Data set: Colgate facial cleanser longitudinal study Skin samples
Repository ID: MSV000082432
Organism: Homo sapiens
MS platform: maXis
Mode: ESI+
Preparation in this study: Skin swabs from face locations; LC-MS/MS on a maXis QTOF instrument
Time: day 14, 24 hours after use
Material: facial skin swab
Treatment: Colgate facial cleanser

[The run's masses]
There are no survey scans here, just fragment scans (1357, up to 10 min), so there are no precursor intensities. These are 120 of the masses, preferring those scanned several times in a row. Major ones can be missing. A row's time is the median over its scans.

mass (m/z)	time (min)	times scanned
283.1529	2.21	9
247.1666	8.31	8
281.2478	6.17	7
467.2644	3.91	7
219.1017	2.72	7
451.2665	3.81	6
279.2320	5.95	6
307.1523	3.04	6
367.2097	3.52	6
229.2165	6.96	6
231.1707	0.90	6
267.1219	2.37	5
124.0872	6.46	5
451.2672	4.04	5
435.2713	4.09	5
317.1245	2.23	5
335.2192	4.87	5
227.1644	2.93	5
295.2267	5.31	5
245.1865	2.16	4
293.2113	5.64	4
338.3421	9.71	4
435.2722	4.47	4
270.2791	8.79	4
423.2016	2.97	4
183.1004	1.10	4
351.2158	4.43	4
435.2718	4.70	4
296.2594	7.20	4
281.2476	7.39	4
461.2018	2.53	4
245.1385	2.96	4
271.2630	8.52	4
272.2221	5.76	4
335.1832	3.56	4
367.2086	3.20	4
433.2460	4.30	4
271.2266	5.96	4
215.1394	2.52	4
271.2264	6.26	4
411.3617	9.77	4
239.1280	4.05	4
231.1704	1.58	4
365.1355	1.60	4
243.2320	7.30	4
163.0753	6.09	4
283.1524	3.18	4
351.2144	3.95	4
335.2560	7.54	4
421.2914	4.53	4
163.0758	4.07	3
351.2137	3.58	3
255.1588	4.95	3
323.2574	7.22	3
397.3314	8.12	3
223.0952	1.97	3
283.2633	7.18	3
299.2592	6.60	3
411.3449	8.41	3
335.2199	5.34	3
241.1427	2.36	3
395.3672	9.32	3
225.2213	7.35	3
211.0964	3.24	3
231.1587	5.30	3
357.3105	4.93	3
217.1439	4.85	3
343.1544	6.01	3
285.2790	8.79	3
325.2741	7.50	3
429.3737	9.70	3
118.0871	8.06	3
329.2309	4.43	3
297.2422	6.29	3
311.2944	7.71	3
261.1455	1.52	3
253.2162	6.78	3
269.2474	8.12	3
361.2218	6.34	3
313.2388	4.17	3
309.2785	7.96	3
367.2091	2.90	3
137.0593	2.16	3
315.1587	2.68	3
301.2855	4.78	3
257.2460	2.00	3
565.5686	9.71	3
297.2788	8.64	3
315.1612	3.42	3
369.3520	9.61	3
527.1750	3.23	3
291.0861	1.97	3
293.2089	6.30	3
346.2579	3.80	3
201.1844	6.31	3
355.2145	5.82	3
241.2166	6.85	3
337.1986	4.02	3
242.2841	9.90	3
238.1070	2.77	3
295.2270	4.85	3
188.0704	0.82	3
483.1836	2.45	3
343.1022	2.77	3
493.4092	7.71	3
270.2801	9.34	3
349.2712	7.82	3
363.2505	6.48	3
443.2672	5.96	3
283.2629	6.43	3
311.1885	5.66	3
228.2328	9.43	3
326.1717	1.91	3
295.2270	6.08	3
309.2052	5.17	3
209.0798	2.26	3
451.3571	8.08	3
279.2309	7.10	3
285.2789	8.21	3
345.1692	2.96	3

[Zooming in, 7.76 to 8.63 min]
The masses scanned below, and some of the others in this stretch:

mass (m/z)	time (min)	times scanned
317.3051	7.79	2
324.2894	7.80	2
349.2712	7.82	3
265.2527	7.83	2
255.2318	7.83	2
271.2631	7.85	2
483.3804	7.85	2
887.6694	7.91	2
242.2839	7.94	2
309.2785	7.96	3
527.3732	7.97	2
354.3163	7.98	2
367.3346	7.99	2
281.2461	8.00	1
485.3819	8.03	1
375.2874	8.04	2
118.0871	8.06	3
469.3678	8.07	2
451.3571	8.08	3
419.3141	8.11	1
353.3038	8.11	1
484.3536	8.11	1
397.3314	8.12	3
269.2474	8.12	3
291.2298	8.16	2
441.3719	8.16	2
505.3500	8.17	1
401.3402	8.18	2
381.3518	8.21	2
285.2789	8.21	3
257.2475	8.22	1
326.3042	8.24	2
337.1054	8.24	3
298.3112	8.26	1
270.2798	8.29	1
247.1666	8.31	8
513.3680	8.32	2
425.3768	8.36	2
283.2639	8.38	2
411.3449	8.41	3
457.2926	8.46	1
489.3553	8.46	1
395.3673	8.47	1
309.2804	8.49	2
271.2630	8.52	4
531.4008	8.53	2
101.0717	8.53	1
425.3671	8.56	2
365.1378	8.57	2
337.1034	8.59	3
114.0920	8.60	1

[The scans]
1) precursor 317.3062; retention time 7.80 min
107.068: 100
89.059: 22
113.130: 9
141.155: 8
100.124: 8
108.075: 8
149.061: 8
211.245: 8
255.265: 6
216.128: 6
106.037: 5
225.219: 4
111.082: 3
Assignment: Best ion formula, uncertain: C19H41O3+. This scan alone may not settle the call. Much of the strong signal is not assigned to this ion.

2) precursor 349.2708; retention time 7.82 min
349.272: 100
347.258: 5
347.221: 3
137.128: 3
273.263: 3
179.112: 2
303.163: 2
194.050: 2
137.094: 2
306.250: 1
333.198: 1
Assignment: Best ion formula, uncertain: C22H37O3+. This scan alone may not settle the call.

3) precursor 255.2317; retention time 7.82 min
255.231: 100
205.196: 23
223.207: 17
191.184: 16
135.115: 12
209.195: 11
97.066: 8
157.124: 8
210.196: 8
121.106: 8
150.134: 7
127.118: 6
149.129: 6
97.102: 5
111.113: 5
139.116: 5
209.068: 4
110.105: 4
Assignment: Tentatively the lipid FA 15:1 methyl ester (C16H30O2, [M+H]+).

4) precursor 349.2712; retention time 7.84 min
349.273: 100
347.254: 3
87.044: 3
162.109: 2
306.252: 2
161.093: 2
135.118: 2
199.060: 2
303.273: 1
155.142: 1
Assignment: Best ion formula, uncertain: C22H37O3+. This scan alone may not settle the call.

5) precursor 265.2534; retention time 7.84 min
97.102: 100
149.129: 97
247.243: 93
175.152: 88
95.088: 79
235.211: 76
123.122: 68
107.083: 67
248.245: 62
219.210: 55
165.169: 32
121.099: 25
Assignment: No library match. No confident formula. Losses from the precursor: H2O to 247.243. Fragments with one fitting formula: 97.102 C7H13+.

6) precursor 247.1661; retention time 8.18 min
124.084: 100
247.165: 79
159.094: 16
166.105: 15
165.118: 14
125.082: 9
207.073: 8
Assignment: The ion is C12H19N6+. This scan alone may not settle the call. Much of the strong signal is not assigned to this ion.

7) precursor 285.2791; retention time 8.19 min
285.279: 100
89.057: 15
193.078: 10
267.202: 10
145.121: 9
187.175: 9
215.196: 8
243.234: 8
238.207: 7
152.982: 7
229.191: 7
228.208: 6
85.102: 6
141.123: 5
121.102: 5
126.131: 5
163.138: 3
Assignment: The ion is C18H37O2+. This scan alone may not settle the call.

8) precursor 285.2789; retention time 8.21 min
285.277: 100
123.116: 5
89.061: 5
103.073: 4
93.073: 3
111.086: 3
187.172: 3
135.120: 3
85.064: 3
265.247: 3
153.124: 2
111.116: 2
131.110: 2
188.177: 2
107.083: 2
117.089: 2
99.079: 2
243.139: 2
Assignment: Ion C18H37O2+, likely [M+H]+ of C18H36O2; structure open.

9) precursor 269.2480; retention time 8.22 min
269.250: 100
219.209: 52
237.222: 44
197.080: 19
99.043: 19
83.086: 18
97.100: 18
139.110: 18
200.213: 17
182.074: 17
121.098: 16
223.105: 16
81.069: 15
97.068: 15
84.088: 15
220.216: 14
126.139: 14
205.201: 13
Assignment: Ion C17H33O2+, likely [M+H]+ of C17H32O2; structure open. Confidence 0.81.
Fragment ions:
269.250 precursor
237.222 C16H29O+ (CH4O lost)
219.209 C16H27+
99.043 C5H7O2+
97.100 C7H13+
83.086 C6H11+
81.069 C6H9+

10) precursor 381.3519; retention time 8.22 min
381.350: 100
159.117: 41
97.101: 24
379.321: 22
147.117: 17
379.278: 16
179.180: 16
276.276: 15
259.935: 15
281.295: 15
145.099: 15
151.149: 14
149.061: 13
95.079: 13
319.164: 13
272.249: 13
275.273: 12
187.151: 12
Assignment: Best ion formula, uncertain: C28H45+. This scan alone may not settle the call.

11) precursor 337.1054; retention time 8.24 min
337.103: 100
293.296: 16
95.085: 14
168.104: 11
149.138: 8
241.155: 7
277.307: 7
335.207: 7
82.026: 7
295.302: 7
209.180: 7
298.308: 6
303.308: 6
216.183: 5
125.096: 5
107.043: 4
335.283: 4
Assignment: Best ion formula, uncertain: C18H18NaO5+. This scan alone may not settle the call.

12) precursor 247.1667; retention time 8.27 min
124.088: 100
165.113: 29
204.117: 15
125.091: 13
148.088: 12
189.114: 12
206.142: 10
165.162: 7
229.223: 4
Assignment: The ion at 124.088 would be the monomer if this is a proton-bound dimer. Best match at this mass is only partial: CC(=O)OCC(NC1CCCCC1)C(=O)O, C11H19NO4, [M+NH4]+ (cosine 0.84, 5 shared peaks). Tentative formulas, best first: C16H23O2+, score 0.10.

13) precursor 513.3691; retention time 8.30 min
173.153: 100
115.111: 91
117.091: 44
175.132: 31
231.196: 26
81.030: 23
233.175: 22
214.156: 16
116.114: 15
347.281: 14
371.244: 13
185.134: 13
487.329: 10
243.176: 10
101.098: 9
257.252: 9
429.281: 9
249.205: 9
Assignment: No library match. Tentative formulas, best first: C31H49N2O4+, score 0.10.

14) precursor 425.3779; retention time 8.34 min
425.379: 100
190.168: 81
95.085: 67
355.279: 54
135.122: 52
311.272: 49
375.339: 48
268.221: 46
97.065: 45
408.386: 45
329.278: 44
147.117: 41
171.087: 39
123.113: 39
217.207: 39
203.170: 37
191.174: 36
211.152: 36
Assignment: Best ion formula, uncertain: C30H49O+. Much of the strong signal is not assigned to this ion.

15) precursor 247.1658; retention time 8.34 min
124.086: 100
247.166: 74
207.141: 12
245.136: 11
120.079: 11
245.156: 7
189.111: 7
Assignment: The ion is C12H19N6+. This scan alone may not settle the call. Confidence 0.96.
Fragment ions:
247.166 precursor
124.086 C6H10N3+

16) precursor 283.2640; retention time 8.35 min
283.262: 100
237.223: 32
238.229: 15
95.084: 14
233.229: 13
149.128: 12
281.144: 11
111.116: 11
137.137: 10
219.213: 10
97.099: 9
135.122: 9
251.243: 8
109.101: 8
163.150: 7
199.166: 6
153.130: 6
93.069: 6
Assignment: Tentatively the lipid FA 16:1 ethyl ester (C18H34O2, [M+H]+).

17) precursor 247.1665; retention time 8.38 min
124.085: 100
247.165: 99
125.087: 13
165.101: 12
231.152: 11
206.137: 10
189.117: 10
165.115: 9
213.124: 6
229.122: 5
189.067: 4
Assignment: The ion is C12H19N6+. This scan alone may not settle the call. Much of the strong signal is not assigned to this ion.

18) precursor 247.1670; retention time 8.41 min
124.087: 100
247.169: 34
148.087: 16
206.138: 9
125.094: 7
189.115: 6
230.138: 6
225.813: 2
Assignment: The ion is C12H19N6+. This scan alone may not settle the call. Confidence 0.91.
Fragment ions:
247.169 precursor
148.087 C8H10N3+ (C4H9N3 lost)
124.087 C6H10N3+

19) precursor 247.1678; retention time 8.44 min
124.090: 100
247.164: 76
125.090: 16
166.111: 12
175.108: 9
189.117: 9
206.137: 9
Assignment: The ion at 124.090 would be the monomer if this is a proton-bound dimer. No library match. Tentative formulas, best first: C16H23O2+, score 0.30.

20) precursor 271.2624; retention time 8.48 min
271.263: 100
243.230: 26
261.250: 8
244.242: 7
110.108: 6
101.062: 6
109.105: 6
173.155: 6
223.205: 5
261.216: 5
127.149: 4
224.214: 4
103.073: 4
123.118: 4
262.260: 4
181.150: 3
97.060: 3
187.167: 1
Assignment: Ion C17H35O2+, likely [M+H]+ of C17H34O2; structure open. Confidence 0.85. Likely class: Fatty Acyls.
Possible structures for C17H34O2 [M+H]+ (probability):
Ethyl pentadecanoate, CCCCCCCCCCCCCCC(=O)OCC: 0.46
none of these: 0.54
Fragment ions:
271.263 precursor
243.230 C15H31O2+ (C2H4 lost)
223.205 C15H27O+
173.155 C10H21O2+ (C7H14 lost)
127.149 C9H19+
123.118 C9H15+

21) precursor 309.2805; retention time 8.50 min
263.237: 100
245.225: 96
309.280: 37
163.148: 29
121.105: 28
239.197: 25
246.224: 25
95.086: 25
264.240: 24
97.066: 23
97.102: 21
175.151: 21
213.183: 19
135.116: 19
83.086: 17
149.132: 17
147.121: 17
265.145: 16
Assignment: Tentatively the lipid FA 18:2 ethyl ester (C20H36O2, [M+H]+). Confidence 0.58.
Fragment ions:
309.280 precursor
263.237 C18H31O+ (C2H6O lost)
245.225 C18H29+
163.148 C12H19+
149.132 C11H17+
135.116 C10H15+
97.102 C7H13+
97.066 C6H9O+
95.086 C7H11+
83.086 C6H11+

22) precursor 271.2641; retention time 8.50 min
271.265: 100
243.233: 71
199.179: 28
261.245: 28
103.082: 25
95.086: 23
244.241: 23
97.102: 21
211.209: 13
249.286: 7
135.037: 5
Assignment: Ion C17H35O2+, likely [M+H]+ of C17H34O2; structure open. Confidence 0.90. Likely class: Fatty Acyls.
Fragment ions:
271.265 precursor
243.233 C15H31O2+ (C2H4 lost)
97.102 C7H13+
95.086 C7H11+

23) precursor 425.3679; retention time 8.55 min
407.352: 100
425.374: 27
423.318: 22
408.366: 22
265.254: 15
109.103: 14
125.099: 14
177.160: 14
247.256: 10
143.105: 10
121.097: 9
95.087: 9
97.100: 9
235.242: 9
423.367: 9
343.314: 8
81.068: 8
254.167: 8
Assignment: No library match. No confident formula. Fragments with one fitting formula: 121.097 C4H13N2O2+, 97.100 C7H13+.

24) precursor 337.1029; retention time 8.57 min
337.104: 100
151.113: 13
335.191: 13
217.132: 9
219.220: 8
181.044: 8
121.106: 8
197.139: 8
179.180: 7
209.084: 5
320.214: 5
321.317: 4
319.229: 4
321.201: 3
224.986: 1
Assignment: Best ion formula, uncertain: C18H18NaO5+. This scan alone may not settle the call.

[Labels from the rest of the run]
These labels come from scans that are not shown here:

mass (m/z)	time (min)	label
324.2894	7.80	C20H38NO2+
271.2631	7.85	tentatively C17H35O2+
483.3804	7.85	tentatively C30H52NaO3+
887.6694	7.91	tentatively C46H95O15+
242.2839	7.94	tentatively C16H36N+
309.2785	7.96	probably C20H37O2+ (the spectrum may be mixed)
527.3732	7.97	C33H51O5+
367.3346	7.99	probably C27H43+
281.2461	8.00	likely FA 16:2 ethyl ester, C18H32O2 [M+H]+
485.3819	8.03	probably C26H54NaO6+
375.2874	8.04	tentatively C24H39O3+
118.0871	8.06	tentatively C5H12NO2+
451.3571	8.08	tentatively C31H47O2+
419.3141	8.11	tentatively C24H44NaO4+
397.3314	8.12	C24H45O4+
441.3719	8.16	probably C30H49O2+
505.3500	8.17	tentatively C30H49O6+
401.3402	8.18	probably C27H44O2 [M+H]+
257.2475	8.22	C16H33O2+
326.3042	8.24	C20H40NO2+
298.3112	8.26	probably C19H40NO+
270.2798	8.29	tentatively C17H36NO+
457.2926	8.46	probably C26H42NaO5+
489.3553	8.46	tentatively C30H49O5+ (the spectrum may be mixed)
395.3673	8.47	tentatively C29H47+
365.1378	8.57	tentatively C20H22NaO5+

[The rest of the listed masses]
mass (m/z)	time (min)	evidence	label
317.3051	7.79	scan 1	tentatively C19H41O3+ (the spectrum may be mixed), in a PEG-type series, so probably a contaminant
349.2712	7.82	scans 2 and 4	tentatively C22H37O3+
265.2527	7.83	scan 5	unassigned
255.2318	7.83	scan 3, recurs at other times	tentatively FA 15:1 methyl ester, C16H30O2 [M+H]+ (perhaps background, or a peak's tail)
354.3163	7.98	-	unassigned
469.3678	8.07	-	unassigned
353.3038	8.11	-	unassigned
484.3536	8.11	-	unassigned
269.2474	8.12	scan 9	probably C17H32O2 [M+H]+
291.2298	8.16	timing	probably [M+Na]+ of the molecule that gives 269.2474 (C17H32O2)
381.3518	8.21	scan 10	tentatively C28H45+
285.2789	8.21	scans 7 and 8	probably C18H36O2 [M+H]+
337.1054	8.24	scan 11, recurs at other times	tentatively C18H18NaO5+ (perhaps background, or a peak's tail)
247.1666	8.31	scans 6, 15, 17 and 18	probably C12H19N6+ (the spectrum may be mixed)
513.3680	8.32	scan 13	unassigned
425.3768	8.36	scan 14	tentatively C30H49O+ (the spectrum may be mixed)
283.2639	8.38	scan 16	tentatively FA 16:1 ethyl ester, C18H34O2 [M+H]+
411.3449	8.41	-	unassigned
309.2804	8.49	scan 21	tentatively FA 18:2 ethyl ester, C20H36O2 [M+H]+
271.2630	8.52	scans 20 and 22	probably C17H34O2 [M+H]+
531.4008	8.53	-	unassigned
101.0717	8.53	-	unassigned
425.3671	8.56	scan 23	unassigned
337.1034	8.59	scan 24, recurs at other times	tentatively C18H18NaO5+ (perhaps background, or a peak's tail)
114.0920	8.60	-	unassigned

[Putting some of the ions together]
- At 8.12 min, 2 masses probably come from one molecule, C17H32O2: 269.2474 [M+H]+ and 291.2298 [M+Na]+.